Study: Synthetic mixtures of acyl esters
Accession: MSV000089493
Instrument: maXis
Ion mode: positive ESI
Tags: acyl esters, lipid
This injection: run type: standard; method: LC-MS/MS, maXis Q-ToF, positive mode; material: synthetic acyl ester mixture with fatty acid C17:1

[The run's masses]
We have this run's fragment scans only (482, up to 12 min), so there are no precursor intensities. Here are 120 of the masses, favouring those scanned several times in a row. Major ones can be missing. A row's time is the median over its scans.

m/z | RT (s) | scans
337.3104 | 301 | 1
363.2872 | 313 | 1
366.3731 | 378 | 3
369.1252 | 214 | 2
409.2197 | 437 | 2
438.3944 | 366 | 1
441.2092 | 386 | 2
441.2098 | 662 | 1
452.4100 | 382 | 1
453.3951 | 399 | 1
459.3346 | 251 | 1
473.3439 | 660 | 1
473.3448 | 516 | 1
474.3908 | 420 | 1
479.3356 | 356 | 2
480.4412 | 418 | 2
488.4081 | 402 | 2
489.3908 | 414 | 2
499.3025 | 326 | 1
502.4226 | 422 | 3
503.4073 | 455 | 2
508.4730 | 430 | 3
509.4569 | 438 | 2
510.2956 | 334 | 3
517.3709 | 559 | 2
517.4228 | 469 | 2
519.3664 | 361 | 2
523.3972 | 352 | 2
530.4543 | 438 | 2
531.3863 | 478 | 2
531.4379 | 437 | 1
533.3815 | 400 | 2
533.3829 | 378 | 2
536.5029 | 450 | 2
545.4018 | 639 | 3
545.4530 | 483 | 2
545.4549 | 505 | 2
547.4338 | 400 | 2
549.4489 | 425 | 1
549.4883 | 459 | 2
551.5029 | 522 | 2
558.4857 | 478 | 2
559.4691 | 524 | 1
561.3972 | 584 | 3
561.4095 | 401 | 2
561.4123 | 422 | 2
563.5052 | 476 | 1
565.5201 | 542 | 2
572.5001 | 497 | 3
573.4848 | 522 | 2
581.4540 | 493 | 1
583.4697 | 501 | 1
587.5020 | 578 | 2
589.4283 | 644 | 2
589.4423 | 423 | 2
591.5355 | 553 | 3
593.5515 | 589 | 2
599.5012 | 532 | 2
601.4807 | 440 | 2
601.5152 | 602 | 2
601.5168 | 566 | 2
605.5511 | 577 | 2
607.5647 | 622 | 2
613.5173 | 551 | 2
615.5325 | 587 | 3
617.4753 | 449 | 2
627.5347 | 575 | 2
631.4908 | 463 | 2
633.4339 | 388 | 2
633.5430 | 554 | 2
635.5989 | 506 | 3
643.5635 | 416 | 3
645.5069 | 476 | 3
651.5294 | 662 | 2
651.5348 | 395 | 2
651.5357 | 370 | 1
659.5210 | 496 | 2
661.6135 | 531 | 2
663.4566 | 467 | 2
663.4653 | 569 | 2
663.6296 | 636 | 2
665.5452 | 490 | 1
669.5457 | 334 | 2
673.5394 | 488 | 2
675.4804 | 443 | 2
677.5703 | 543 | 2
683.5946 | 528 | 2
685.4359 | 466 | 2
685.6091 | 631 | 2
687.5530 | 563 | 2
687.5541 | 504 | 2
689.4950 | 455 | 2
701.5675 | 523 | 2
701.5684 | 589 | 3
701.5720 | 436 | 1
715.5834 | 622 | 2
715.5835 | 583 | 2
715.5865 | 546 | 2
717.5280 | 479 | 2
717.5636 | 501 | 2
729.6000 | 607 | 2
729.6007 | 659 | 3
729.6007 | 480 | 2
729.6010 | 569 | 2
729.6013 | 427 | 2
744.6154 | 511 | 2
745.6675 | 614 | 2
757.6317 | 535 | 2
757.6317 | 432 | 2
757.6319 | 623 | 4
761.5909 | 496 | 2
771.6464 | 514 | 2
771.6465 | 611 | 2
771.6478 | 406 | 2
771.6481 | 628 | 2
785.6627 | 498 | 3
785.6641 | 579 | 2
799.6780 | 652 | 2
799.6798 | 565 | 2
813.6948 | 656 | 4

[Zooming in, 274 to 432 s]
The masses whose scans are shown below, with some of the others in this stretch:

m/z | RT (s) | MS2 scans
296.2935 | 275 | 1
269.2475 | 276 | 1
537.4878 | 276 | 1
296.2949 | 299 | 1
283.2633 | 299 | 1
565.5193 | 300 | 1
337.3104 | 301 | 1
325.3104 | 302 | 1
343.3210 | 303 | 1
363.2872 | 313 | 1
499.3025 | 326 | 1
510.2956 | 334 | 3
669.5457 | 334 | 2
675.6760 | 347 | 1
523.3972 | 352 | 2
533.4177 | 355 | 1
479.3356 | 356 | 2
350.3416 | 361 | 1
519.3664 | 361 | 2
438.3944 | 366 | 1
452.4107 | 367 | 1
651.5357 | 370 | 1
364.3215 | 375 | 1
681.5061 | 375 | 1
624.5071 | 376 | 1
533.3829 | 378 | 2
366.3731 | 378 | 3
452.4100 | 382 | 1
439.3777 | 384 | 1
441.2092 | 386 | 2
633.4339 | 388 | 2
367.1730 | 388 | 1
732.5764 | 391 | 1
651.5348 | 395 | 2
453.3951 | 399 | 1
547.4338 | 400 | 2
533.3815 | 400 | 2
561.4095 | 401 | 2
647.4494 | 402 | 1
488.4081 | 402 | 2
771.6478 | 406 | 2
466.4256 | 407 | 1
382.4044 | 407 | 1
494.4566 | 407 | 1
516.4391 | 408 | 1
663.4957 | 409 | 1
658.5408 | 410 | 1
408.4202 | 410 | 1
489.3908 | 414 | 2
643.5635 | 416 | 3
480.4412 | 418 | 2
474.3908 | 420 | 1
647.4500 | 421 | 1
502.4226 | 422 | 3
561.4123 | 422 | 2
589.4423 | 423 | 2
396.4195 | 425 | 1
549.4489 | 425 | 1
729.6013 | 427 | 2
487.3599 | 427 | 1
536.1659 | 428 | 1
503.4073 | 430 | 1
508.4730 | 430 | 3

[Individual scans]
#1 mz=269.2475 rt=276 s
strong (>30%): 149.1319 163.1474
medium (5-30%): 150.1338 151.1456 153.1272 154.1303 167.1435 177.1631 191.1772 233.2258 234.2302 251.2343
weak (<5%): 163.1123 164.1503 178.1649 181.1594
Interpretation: C17H33O2+; most likely C17H32O2 as [M+H]+. No structure assigned. Some main peaks are unassigned, so the spectrum may be mixed.

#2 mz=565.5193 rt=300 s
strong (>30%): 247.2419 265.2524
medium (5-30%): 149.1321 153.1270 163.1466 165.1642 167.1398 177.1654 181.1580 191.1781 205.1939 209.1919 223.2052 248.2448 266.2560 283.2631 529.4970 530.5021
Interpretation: The ion is C36H69O4+. Likely class: Fatty Acyls.
Fragment ions: m/z 149.1321 C11H17+ | m/z 153.1270 C10H17O+ | m/z 165.1642 C12H21+ | m/z 181.1580 C12H21O+ | m/z 205.1939 C15H25+ | m/z 223.2052 C15H27O+ | m/z 247.2419 C18H31+ | m/z 265.2524 C18H33O+ | m/z 283.2631 C18H35O2+ | m/z 529.4970 C36H65O2+ loss of 2 H2O

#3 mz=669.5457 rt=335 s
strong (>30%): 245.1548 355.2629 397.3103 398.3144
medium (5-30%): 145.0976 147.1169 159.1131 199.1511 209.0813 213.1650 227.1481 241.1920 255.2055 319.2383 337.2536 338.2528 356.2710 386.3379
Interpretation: Best ion formula, uncertain: C43H73O5+. This scan alone may not settle the call.
Fragment ions: m/z 147.1169 C11H15+ | m/z 209.0813 C11H13O4+ | m/z 355.2629 C24H35O2+ | m/z 397.3103 C27H41O2+

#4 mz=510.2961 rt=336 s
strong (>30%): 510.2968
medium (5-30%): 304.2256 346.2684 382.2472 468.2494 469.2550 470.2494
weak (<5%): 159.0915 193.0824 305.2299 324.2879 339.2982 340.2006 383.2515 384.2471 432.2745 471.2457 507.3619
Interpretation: Neutral losses: C3H6 to 468.2494. By mass alone: 159.0915 C10H11N2+. No formula scored well. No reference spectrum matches.

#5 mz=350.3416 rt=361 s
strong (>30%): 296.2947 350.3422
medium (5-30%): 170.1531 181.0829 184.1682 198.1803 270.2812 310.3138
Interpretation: The ion is C23H44NO+. This scan alone may not settle the call.

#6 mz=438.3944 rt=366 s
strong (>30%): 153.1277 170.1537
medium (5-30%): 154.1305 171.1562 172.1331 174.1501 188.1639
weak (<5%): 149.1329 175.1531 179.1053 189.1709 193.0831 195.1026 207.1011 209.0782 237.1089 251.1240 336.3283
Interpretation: The ion is C27H52NO3+.
Fragment ions: m/z 153.1277 C10H17O+ | m/z 170.1537 C10H20NO+ | m/z 172.1331 C9H18NO2+ | m/z 188.1639 C10H22NO2+

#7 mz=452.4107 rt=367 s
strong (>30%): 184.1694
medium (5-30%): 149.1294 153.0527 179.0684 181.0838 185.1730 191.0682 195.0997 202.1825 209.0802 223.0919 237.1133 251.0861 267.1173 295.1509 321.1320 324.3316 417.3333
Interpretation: Best ion formula, uncertain: C28H54NO3+. This scan alone may not settle the call.
Fragment ions: m/z 184.1694 C11H22NO+

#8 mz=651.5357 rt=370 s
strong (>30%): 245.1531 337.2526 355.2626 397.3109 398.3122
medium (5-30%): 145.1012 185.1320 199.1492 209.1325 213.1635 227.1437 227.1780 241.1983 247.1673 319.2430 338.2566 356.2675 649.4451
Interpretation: By mass alone: 145.1012 C11H13+. No formula scored well. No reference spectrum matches.

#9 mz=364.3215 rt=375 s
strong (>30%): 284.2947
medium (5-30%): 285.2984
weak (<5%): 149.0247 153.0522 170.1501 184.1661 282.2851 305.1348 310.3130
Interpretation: Best ion formula, uncertain: C23H42NO2+.
Fragment ions: m/z 284.2947 C18H38NO+ loss of C5H4O
Chance of each structure for C23H41NO2 [M+H]+: N-(furan-2-ylmethyl)octadecanamide, CCCCCCCCCCCCCCCCCC(=O)NCc1ccco1 0.10 | none of these 0.90

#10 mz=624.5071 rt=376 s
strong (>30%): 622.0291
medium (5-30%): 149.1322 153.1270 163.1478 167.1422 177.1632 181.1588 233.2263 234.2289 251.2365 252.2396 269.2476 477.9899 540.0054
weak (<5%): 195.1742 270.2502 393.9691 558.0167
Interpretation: By mass alone: 163.1478 C12H19+, 153.1270 C10H17O+, 149.1322 C11H17+. No formula scored well. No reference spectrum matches.

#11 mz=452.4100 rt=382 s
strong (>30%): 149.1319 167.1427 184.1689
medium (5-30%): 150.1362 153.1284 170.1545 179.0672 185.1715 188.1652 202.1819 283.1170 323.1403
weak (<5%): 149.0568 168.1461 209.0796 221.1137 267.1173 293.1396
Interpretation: The ion is C28H54NO3+.
Fragment ions: m/z 149.1319 C11H17+ | m/z 167.1427 C11H19O+ | m/z 170.1545 C10H20NO+ | m/z 184.1689 C11H22NO+ | m/z 188.1652 C10H22NO2+

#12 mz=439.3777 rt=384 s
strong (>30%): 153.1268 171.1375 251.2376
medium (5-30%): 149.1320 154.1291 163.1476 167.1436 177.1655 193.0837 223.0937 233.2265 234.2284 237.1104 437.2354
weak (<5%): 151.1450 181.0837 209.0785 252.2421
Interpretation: Lipid FA 17:1 ester of 3-hydroxydecanoic acid (C27H50O4, [M+H]+), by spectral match. (fatty acid ester).
Fragment ions: m/z 149.1320 C11H17+ | m/z 153.1268 C10H17O+ | m/z 163.1476 C12H19+ | m/z 167.1436 C11H19O+ | m/z 171.1375 C10H19O2+ | m/z 233.2265 C17H29+

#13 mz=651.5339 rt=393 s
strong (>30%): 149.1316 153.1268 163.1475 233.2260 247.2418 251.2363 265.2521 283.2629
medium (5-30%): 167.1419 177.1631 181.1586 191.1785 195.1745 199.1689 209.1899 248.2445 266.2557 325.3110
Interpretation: By mass alone: 163.1475 C12H19+, 153.1268 C10H17O+. Tentative formulas, best first: C43H71O4+, score 0.40. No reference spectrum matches.

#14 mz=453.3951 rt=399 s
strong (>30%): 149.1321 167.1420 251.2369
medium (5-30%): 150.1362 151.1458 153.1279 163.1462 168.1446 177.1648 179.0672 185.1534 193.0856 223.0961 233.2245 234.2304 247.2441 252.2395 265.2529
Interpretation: [M+H]+ of *OC(CCCCCCCC)CC(=O)O with * = one 17:1 acyl chain, C28H52O4; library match, given at the level the spectrum supports.
Fragment ions: m/z 149.1321 C11H17+ | m/z 153.1279 C10H17O+ | m/z 167.1420 C11H19O+ | m/z 185.1534 C11H21O2+ | m/z 251.2369 C17H31O+ | m/z 265.2529 C18H33O+ loss of C10H20O3

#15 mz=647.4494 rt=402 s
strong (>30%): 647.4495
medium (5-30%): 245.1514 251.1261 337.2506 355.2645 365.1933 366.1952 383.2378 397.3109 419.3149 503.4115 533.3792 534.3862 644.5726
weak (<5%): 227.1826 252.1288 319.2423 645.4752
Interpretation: C36H64NaO8+; most likely C36H64O8 as [M+Na]+. No structure assigned.

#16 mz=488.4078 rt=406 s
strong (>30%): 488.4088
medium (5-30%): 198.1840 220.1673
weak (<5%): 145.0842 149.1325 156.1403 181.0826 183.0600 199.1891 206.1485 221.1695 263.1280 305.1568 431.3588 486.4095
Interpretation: Best ion formula, uncertain: C29H55NNaO3+. This ion alone may not settle the call.
Fragment ions: m/z 149.1325 C11H17+ | m/z 181.0826 C8H14NaO3+ | m/z 198.1840 C12H24NO+ | m/z 220.1673 C12H23NNaO+ | m/z 488.4088 C29H55NNaO3+ precursor

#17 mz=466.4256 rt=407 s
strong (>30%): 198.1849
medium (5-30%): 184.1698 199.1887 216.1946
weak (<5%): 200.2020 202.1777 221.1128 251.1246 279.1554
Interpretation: Best ion formula, uncertain: C29H56NO3+.
Fragment ions: m/z 184.1698 C11H22NO+ | m/z 198.1849 C12H24NO+ | m/z 216.1946 C12H26NO2+

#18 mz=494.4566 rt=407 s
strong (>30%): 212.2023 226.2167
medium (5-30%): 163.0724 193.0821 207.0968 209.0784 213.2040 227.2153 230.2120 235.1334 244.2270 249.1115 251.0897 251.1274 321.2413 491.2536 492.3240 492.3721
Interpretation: The ion is C31H60NO3+. This scan alone may not settle the call.

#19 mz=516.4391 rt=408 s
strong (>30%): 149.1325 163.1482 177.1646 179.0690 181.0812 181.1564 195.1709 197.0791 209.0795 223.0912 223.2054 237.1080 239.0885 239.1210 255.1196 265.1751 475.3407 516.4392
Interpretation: The ion is C31H59NNaO3+. This ion alone may not settle the call.

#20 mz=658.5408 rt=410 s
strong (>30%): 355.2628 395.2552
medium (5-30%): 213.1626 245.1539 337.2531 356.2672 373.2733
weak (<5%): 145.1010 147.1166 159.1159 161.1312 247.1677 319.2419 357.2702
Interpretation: Best ion formula, uncertain: C41H72NO5+.
Fragment ions: m/z 159.1159 C12H15+ | m/z 213.1626 C16H21+ | m/z 245.1539 C16H21O2+ | m/z 337.2531 C24H33O+ | m/z 355.2628 C24H35O2+ | m/z 373.2733 C24H37O3+

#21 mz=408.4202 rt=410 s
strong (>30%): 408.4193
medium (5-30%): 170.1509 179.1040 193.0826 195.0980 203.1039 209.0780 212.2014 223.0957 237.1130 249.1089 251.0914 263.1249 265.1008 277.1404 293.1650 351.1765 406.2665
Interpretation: The ion is C27H54NO+. This scan alone may not settle the call.

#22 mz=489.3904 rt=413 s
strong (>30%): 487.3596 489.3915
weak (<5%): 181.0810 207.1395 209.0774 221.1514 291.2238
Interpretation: Best ion formula, uncertain: C29H54NaO4+. This ion alone may not settle the call.

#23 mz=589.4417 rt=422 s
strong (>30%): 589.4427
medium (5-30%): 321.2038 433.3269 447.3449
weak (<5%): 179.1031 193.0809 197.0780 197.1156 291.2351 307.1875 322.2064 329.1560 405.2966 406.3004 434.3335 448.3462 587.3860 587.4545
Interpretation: C34H62NaO6+; most likely C34H62O6 as [M+Na]+. No structure assigned. This scan alone may not settle the call.
Fragment ions: m/z 179.1031 C9H16NaO2+ | m/z 197.0780 C8H14NaO4+ | m/z 307.1875 C16H28NaO4+ | m/z 321.2038 C17H30NaO4+ | m/z 405.2966 C23H42NaO4+ loss of C11H20O2 | m/z 433.3269 C25H46NaO4+ loss of C9H16O2 | m/z 447.3449 C26H48NaO4+ loss of C8H14O2 | m/z 589.4427 C34H62NaO6+ precursor

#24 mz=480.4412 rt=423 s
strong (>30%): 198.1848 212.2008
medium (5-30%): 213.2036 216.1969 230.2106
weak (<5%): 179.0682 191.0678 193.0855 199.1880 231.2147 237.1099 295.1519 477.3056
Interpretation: Best ion formula, uncertain: C30H58NO3+. This scan alone may not settle the call.
Fragment ions: m/z 198.1848 C12H24NO+ | m/z 212.2008 C13H26NO+ | m/z 230.2106 C13H28NO2+

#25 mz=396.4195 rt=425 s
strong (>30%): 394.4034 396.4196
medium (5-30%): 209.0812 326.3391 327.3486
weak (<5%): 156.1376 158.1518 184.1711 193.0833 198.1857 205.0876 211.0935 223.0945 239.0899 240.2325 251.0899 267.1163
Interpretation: Best ion formula, uncertain: C26H54NO+. This scan alone may not settle the call.

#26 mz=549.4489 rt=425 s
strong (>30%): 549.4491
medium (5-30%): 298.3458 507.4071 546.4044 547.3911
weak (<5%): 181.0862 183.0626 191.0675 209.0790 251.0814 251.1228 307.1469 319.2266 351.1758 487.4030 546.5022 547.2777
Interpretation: Best ion formula, uncertain: C32H62NaO5+. This ion alone may not settle the call.

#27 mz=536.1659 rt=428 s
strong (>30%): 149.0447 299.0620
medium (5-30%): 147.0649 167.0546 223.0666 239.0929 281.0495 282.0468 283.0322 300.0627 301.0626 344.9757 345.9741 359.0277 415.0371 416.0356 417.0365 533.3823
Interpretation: By mass alone: 149.0447 C5H9O5+, 147.0649 C6H11O4+. No formula scored well. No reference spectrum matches.

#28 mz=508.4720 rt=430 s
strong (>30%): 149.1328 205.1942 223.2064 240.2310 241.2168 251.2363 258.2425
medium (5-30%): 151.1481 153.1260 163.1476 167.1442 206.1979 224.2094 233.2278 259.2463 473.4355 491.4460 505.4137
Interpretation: The ion is C32H62NO3+.
Fragment ions: m/z 149.1328 C11H17+ | m/z 151.1481 C11H19+ | m/z 163.1476 C12H19+ | m/z 205.1942 C15H25+ | m/z 240.2310 C15H30NO+ | m/z 241.2168 C15H29O2+ | m/z 251.2363 C17H31O+ | m/z 258.2425 C15H32NO2+ | m/z 473.4355 C32H57O2+ loss of H2O + NH3 | m/z 491.4460 C32H59O3+ loss of NH3

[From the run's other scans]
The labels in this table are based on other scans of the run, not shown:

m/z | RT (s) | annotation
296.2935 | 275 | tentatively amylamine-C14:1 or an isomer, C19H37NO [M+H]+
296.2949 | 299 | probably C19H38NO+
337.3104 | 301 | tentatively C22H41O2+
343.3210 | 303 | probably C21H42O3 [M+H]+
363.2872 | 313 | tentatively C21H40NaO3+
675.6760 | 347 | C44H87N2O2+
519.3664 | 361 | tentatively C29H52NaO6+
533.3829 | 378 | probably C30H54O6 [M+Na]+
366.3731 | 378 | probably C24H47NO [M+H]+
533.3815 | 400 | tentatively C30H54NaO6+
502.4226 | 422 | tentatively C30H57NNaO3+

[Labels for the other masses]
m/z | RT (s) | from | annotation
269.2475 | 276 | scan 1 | probably C17H32O2 [M+H]+ (the spectrum may be mixed)
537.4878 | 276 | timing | probably [2M+H]+ of the molecule that gives 269.2475 (C17H32O2)
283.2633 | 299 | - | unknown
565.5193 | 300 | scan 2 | C36H69O4+
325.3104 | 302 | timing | probably [M+H-H2O]+ of the molecule that gives 343.3210 (C21H42O3)
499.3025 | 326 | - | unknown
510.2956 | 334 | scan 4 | unknown
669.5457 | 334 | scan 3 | tentatively C43H73O5+
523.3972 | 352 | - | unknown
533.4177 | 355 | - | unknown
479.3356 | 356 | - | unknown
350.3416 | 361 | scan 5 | probably C23H44NO+
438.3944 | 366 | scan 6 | C27H52NO3+
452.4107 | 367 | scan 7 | tentatively C28H54NO3+
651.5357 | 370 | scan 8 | unknown
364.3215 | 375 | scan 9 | tentatively C23H42NO2+
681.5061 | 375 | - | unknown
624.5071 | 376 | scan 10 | unknown
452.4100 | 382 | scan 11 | C28H54NO3+
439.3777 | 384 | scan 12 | putatively FA 17:1 ester of 3-hydroxydecanoic acid, C27H50O4 [M+H]+
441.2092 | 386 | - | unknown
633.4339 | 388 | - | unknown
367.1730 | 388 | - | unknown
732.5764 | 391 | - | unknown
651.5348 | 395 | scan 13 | unknown
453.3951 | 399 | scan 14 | probably C28H52O4 [M+H]+
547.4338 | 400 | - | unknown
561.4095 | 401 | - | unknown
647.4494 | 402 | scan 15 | probably C36H64O8 [M+Na]+
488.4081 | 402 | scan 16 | tentatively C29H55NNaO3+
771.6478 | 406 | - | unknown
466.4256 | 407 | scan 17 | tentatively C29H56NO3+
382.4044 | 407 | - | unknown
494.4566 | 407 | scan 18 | probably C31H60NO3+
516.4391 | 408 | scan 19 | probably C31H59NNaO3+
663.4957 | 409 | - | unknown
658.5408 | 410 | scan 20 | tentatively C41H72NO5+
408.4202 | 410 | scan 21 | probably C27H54NO+
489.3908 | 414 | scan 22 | tentatively C29H54NaO4+
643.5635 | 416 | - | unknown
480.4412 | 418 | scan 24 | tentatively C30H58NO3+
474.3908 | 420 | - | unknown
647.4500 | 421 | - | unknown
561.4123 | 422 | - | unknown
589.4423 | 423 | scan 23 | probably C34H62O6 [M+Na]+
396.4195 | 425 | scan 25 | tentatively C26H54NO+
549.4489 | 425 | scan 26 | tentatively C32H62NaO5+
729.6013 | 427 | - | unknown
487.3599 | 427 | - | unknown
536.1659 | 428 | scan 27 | unknown
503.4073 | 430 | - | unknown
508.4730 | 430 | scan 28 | C32H62NO3+

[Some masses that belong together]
- At 276 s, 2 masses probably come from one molecule, C17H32O2: 269.2475 [M+H]+ and 537.4878 [2M+H]+.
- At 303 s, 2 masses probably come from one molecule, C21H42O3: 343.3210 [M+H]+ and 325.3104 [M+H-H2O]+.